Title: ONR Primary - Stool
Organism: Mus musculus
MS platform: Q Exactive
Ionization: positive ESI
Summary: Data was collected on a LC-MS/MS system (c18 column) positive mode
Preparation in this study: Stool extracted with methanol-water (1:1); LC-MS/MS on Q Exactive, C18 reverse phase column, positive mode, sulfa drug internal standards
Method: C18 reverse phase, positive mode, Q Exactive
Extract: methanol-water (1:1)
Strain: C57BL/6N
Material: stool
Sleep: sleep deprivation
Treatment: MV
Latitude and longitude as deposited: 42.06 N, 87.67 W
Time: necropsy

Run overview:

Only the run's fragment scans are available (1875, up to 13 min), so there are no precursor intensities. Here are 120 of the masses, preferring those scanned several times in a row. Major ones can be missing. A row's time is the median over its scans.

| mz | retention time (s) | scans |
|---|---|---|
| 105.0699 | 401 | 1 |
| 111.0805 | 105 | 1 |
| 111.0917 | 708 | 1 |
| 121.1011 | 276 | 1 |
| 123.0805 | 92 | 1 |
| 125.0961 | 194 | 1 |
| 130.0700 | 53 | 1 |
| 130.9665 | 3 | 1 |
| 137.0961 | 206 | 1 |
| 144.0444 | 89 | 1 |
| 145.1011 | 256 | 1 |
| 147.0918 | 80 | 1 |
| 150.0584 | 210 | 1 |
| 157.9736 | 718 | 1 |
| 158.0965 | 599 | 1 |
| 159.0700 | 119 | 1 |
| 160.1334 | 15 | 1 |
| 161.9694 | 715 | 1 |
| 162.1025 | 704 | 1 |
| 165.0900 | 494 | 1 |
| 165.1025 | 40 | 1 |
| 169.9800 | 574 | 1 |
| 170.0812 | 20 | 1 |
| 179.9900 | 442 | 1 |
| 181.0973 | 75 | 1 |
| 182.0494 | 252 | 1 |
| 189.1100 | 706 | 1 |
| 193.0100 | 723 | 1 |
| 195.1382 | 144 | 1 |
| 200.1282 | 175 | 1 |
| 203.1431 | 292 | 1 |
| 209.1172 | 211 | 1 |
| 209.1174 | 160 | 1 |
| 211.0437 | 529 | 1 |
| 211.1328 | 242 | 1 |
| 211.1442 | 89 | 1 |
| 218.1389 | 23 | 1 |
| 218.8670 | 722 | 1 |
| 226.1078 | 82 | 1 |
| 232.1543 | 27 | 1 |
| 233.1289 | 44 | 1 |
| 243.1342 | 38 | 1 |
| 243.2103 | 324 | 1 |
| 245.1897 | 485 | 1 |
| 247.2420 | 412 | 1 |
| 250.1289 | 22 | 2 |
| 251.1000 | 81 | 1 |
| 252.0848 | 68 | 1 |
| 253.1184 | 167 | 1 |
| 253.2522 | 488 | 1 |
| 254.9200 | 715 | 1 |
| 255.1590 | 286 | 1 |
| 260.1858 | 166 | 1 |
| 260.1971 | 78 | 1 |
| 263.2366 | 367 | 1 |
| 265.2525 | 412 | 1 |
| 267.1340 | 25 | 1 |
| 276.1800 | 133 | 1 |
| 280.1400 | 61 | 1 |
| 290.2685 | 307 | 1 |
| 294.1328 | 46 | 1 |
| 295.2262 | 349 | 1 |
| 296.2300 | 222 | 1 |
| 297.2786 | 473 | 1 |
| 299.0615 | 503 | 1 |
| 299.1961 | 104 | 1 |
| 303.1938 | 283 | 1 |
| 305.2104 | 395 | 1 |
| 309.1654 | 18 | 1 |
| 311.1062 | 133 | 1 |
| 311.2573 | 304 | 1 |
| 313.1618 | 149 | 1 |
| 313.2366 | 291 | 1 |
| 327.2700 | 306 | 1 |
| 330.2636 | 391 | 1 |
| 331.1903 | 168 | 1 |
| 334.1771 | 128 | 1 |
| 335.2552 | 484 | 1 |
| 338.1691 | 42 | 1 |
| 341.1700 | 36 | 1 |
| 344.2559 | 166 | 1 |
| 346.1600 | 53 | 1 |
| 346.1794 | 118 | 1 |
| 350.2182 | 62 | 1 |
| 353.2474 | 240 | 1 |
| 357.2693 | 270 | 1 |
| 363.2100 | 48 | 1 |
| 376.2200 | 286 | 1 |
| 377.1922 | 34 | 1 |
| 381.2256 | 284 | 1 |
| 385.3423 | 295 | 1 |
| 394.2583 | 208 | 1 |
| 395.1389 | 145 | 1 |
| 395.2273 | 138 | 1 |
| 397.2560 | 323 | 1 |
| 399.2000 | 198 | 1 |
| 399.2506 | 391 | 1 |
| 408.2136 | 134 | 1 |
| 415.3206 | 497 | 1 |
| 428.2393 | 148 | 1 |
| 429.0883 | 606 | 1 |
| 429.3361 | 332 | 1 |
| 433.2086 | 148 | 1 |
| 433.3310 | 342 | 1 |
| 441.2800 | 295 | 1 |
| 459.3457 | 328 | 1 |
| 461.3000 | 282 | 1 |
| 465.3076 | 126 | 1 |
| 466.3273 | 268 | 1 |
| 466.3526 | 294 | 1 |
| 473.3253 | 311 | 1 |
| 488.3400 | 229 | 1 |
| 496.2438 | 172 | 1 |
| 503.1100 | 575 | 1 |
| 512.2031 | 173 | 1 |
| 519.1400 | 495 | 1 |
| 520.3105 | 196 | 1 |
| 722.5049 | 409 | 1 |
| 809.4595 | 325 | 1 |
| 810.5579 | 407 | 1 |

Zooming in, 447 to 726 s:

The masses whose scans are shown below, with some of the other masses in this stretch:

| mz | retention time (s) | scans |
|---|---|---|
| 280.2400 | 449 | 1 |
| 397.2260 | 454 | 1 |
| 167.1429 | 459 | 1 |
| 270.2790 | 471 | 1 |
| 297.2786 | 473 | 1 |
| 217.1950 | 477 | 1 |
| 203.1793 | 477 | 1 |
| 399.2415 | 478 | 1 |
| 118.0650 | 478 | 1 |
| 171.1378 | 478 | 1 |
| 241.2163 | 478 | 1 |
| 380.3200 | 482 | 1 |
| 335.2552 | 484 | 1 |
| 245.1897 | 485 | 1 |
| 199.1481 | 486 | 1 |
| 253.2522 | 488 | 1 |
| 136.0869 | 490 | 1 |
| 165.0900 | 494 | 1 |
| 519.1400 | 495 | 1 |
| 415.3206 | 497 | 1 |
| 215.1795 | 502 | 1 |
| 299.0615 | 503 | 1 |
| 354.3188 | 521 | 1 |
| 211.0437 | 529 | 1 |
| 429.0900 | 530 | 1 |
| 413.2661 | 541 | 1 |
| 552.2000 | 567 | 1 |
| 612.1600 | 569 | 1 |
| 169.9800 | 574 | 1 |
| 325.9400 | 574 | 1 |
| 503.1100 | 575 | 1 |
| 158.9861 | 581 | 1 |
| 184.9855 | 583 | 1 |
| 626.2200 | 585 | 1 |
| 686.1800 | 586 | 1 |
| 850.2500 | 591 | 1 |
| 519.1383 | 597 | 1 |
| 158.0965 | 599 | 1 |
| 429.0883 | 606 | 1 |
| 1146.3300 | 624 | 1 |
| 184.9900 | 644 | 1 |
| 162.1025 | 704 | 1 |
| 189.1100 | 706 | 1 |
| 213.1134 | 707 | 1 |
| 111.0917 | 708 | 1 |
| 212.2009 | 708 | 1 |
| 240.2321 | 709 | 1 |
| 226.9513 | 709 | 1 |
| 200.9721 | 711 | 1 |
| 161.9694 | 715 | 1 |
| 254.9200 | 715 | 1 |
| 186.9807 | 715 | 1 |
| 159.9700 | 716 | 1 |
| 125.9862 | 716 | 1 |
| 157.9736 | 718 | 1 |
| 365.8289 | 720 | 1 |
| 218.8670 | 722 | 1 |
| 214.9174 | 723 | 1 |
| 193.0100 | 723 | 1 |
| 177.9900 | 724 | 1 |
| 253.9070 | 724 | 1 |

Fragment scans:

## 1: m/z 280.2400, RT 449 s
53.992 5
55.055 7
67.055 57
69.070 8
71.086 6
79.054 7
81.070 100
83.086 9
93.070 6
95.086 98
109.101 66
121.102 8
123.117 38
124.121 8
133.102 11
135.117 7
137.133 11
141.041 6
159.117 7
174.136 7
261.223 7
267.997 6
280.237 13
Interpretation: By mass alone: 135.117 C10H15+, 133.102 C10H13+, 123.117 C9H15+, 109.101 C8H13+, 95.086 C7H11+, 93.070 C7H9+, 83.086 C6H11+, 81.070 C6H9+, 79.054 C6H7+, 69.070 C5H9+, 67.055 C5H7+, 55.055 C4H7+. Formula: undetermined. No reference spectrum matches.

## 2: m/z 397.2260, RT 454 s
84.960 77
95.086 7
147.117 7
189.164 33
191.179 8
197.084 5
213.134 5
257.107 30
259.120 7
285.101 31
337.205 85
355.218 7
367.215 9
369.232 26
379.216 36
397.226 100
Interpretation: Neutral losses: H2O to 379.216, CO to 369.232, CH2O to 367.215, C2H4O2 to 337.205. By mass alone: 147.117 C11H15+, 95.086 C7H11+. Formula: undetermined. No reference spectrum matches.

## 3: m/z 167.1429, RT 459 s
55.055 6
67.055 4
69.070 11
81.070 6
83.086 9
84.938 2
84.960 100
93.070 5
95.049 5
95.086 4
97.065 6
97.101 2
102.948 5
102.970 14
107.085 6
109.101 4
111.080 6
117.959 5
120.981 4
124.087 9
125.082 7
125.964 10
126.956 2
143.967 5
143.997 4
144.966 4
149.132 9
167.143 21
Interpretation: Ion formula C11H19O+; adduct and structure open. Some main peaks are unassigned, so the spectrum may be mixed.

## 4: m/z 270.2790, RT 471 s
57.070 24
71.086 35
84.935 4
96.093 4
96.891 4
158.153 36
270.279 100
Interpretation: Likely formula C17H35NO ([M+H]+, ion C17H36NO+).
Peak assignments: m/z 57.070 C4H9+; m/z 71.086 C5H11+ loss of C12H25NO; m/z 158.153 C9H20NO+ loss of C8H16; m/z 270.279 C17H36NO+ (precursor)
Possible structures for C17H35NO [M+H]+ (probability): N,N-bis(2-ethylhexyl)formamide, CCCCC(CC)CN(C=O)CC(CC)CCCC: 0.28; N,N-dioctylformamide, CCCCCCCCN(C=O)CCCCCCCC: 0.06; N-octylnonanamide, CCCCCCCCNC(=O)CCCCCCCC: 0.04; not listed: 0.62

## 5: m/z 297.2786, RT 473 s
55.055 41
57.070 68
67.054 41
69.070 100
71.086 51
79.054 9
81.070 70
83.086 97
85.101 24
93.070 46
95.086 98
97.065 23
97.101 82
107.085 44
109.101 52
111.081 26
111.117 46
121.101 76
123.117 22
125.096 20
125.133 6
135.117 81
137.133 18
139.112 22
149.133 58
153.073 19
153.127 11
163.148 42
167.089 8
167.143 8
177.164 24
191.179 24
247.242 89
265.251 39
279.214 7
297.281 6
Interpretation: Tentatively the lipid FA 18:1 methyl ester (C19H36O2, [M+H]+).
Peak assignments: m/z 55.055 C4H7+; m/z 57.070 C4H9+; m/z 67.054 C5H7+; m/z 69.070 C5H9+; m/z 71.086 C5H11+; m/z 79.054 C6H7+; m/z 81.070 C6H9+; m/z 83.086 C6H11+; m/z 85.101 C6H13+; m/z 93.070 C7H9+; m/z 95.086 C7H11+; m/z 97.065 C6H9O+; m/z 97.101 C7H13+; m/z 107.085 C8H11+; m/z 109.101 C8H13+ loss of C11H24O2; m/z 111.081 C7H11O+ loss of C12H26O; m/z 111.117 C8H15+ loss of C11H22O2; m/z 121.101 C9H13+; m/z 123.117 C9H15+ loss of C10H22O2; m/z 125.096 C8H13O+ loss of C11H24O; m/z 125.133 C9H17+ loss of C10H20O2; m/z 135.117 C10H15+; m/z 137.133 C10H17+ loss of C9H20O2; m/z 139.112 C9H15O+ loss of C10H22O; m/z 149.133 C11H17+; m/z 153.127 C10H17O+ loss of C9H20O; m/z 163.148 C12H19+; m/z 167.143 C11H19O+ loss of C8H18O; m/z 247.242 C18H31+; m/z 297.281 C19H37O2+ (precursor)

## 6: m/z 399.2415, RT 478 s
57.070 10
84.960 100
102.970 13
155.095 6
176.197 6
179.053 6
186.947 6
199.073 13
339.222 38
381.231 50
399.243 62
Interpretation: Neutral losses: H2O to 381.231, C2H4O2 to 339.222. By mass alone: 57.070 C4H9+. Formula: undetermined. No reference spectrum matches.

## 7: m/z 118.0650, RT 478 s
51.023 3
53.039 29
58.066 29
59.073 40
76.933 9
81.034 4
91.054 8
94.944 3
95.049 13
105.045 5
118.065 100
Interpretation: Ion formula C8H8N+; adduct and structure open.

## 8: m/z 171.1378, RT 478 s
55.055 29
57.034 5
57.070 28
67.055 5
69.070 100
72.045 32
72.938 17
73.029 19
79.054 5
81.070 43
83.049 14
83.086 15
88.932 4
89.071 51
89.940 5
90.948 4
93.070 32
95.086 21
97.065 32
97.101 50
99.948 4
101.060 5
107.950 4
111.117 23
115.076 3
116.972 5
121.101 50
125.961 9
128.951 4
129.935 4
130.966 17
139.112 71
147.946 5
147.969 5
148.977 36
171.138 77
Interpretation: Likely formula C10H18O2 ([M+H]+, ion C10H19O2+).
Peak assignments: m/z 55.055 C4H7+ loss of C6H12O2; m/z 57.034 C3H5O+ loss of C7H14O; m/z 57.070 C4H9+ loss of C6H10O2; m/z 67.055 C5H7+ loss of C5H12O2; m/z 69.070 C5H9+ loss of C5H10O2; m/z 73.029 C3H5O2+ loss of C7H14; m/z 79.054 C6H7+; m/z 81.070 C6H9+ loss of C4H10O2; m/z 83.049 C5H7O+ loss of C5H12O; m/z 83.086 C6H11+ loss of C4H8O2; m/z 93.070 C7H9+; m/z 95.086 C7H11+ loss of C3H8O2; m/z 97.065 C6H9O+ loss of C4H10O; m/z 97.101 C7H13+ loss of C3H6O2; m/z 101.060 C5H9O2+ loss of C5H10; m/z 111.117 C8H15+ loss of C2H4O2; m/z 121.101 C9H13+; m/z 139.112 C9H15O+ loss of CH4O; m/z 171.138 C10H19O2+ (precursor)

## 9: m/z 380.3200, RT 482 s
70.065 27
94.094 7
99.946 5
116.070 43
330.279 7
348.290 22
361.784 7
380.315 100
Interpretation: By mass alone: 116.070 C5H10NO2+, 70.065 C4H8N+. Possible markers: 70.065 (proline immonium). Formula: undetermined. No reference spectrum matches.

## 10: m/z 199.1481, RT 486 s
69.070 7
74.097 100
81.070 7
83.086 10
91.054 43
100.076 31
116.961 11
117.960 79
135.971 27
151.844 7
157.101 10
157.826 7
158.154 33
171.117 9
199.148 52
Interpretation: Ion formula probably C15H19+. Some main peaks are unassigned, so the spectrum may be mixed.

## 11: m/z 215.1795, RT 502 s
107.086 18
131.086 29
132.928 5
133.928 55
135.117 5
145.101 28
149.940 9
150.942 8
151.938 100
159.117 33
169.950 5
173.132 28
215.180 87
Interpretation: Ion formula probably C16H23+. This spectrum alone may not be enough to confirm it.

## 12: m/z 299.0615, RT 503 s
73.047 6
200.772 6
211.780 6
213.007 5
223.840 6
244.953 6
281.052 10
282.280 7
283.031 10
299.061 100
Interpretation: Ion formula probably C22H7N2+. May be an in-source fragment.

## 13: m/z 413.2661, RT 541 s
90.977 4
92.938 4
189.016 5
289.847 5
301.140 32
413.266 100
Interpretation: Tentatively Dioctyl Phthalate, CCCCCCCCOC(=O)c1ccccc1C(=O)OCCCCCCCC or a related isomer (C24H38O4, [M+Na]+). Class: Benzene and substituted derivatives.
Peak assignments: m/z 189.016 C8H6NaO4+; m/z 301.140 C16H22NaO4+ loss of C8H16; m/z 413.266 C24H38NaO4+ (precursor)
Possible structures for C24H38O4 [M+Na]+ (probability): Dioctyl Phthalate, CCCCCCCCOC(=O)c1ccccc1C(=O)OCCCCCCCC: 0.47; Diisooctyl phthalate, CC(C)CCCCCOC(=O)c1ccccc1C(=O)OCCCCCC(C)C: 0.23; CCCCCCC(C)OC(=O)c1ccccc1C(=O)OC(C)CCCCCC: 0.03; not listed: 0.27

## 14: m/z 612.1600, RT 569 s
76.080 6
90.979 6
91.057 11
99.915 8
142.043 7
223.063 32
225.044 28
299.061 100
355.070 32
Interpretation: Likely siloxane background ion.

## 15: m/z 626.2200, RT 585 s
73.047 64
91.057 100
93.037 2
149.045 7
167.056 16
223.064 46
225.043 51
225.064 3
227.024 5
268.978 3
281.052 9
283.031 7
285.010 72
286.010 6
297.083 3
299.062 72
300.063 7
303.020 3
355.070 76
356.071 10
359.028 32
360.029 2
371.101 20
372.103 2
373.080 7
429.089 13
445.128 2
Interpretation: Likely siloxane background ion.

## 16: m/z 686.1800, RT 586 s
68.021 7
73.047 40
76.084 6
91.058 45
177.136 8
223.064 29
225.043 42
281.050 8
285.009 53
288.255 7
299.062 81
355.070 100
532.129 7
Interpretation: Likely siloxane background ion.

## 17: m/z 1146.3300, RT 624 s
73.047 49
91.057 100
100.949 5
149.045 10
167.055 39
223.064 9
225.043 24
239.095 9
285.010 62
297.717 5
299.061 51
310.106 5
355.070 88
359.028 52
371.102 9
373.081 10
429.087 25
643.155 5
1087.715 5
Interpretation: Likely siloxane background ion.

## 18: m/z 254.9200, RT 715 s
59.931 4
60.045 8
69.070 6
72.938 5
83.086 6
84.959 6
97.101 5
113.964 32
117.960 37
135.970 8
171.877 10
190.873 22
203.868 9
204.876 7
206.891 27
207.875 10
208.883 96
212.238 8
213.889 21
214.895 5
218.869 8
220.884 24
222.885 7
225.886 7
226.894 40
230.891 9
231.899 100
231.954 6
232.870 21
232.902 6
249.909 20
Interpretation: Likely inorganic or metal-containing ion.

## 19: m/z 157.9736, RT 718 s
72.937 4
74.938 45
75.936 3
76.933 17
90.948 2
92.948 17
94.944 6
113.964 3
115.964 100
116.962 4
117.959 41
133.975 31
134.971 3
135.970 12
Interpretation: Likely inorganic or metal-containing ion.

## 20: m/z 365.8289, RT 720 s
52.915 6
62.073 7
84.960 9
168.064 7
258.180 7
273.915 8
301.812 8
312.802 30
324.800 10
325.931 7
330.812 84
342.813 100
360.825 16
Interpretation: Likely inorganic or metal-containing ion.

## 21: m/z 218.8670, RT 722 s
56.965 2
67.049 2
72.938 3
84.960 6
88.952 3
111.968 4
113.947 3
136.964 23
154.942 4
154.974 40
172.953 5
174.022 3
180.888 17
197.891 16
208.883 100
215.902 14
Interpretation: Likely inorganic or metal-containing ion.

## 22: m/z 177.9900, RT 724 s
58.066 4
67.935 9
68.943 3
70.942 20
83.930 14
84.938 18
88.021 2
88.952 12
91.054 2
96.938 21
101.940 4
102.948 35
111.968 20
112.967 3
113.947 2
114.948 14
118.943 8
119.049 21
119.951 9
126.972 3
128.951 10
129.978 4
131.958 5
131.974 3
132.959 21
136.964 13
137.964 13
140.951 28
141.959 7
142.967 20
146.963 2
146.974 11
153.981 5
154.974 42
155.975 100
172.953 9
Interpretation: Likely inorganic or metal-containing ion.

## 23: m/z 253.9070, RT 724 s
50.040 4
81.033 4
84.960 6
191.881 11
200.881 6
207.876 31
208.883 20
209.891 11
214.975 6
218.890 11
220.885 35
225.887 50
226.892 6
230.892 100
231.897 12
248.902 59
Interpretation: Likely inorganic or metal-containing ion.

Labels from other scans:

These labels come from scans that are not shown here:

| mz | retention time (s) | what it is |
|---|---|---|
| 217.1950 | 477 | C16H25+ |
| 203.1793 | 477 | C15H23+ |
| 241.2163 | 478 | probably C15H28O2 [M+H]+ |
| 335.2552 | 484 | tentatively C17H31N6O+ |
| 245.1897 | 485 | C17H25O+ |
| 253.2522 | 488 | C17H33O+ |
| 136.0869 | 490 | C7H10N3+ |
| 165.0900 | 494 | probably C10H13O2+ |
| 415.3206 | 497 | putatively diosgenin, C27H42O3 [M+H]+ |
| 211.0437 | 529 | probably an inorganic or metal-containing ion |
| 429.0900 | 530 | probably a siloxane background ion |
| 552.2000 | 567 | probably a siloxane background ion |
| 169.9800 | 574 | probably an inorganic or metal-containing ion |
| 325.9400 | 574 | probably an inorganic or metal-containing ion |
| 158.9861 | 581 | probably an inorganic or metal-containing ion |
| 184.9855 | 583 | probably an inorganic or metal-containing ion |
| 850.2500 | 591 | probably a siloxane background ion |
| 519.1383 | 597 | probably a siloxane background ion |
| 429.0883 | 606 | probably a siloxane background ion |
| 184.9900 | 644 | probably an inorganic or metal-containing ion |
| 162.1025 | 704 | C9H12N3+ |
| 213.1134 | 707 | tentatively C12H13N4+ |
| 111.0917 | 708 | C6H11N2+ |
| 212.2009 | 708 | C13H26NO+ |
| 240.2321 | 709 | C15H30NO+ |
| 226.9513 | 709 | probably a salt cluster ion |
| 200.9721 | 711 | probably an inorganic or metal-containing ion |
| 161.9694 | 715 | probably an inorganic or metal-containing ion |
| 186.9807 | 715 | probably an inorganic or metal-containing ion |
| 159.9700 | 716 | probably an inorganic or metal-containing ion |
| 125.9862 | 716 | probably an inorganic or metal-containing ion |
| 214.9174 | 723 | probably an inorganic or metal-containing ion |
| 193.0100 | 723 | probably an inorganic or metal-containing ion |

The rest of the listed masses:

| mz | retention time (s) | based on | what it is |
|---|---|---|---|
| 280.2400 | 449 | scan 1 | unassigned |
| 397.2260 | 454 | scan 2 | unassigned |
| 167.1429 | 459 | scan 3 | probably C11H19O+ (the spectrum may be mixed) |
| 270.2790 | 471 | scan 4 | probably C17H35NO [M+H]+ |
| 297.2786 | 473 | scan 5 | tentatively FA 18:1 methyl ester, C19H36O2 [M+H]+ |
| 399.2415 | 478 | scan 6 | unassigned |
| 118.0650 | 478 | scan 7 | probably C8H8N+ |
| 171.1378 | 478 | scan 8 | probably C10H18O2 [M+H]+ |
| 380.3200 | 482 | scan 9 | unassigned |
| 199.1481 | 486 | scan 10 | tentatively C15H19+ (the spectrum may be mixed) |
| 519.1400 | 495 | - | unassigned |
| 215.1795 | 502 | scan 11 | tentatively C16H23+ |
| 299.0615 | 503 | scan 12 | tentatively C22H7N2+ |
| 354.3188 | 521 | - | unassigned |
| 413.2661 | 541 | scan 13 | tentatively Dioctyl Phthalate or an isomer, C24H38O4 [M+Na]+, usually a lab contaminant |
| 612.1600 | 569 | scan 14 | probably a siloxane background ion |
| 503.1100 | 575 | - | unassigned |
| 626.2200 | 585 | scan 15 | probably a siloxane background ion |
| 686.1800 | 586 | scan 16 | probably a siloxane background ion |
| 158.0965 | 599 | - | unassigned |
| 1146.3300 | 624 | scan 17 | probably a siloxane background ion |
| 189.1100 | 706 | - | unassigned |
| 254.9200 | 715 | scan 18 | probably an inorganic or metal-containing ion |
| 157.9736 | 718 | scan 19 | probably an inorganic or metal-containing ion |
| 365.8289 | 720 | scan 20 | probably an inorganic or metal-containing ion |
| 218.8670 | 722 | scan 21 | probably an inorganic or metal-containing ion |
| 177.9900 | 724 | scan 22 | probably an inorganic or metal-containing ion |
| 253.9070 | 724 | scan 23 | probably an inorganic or metal-containing ion |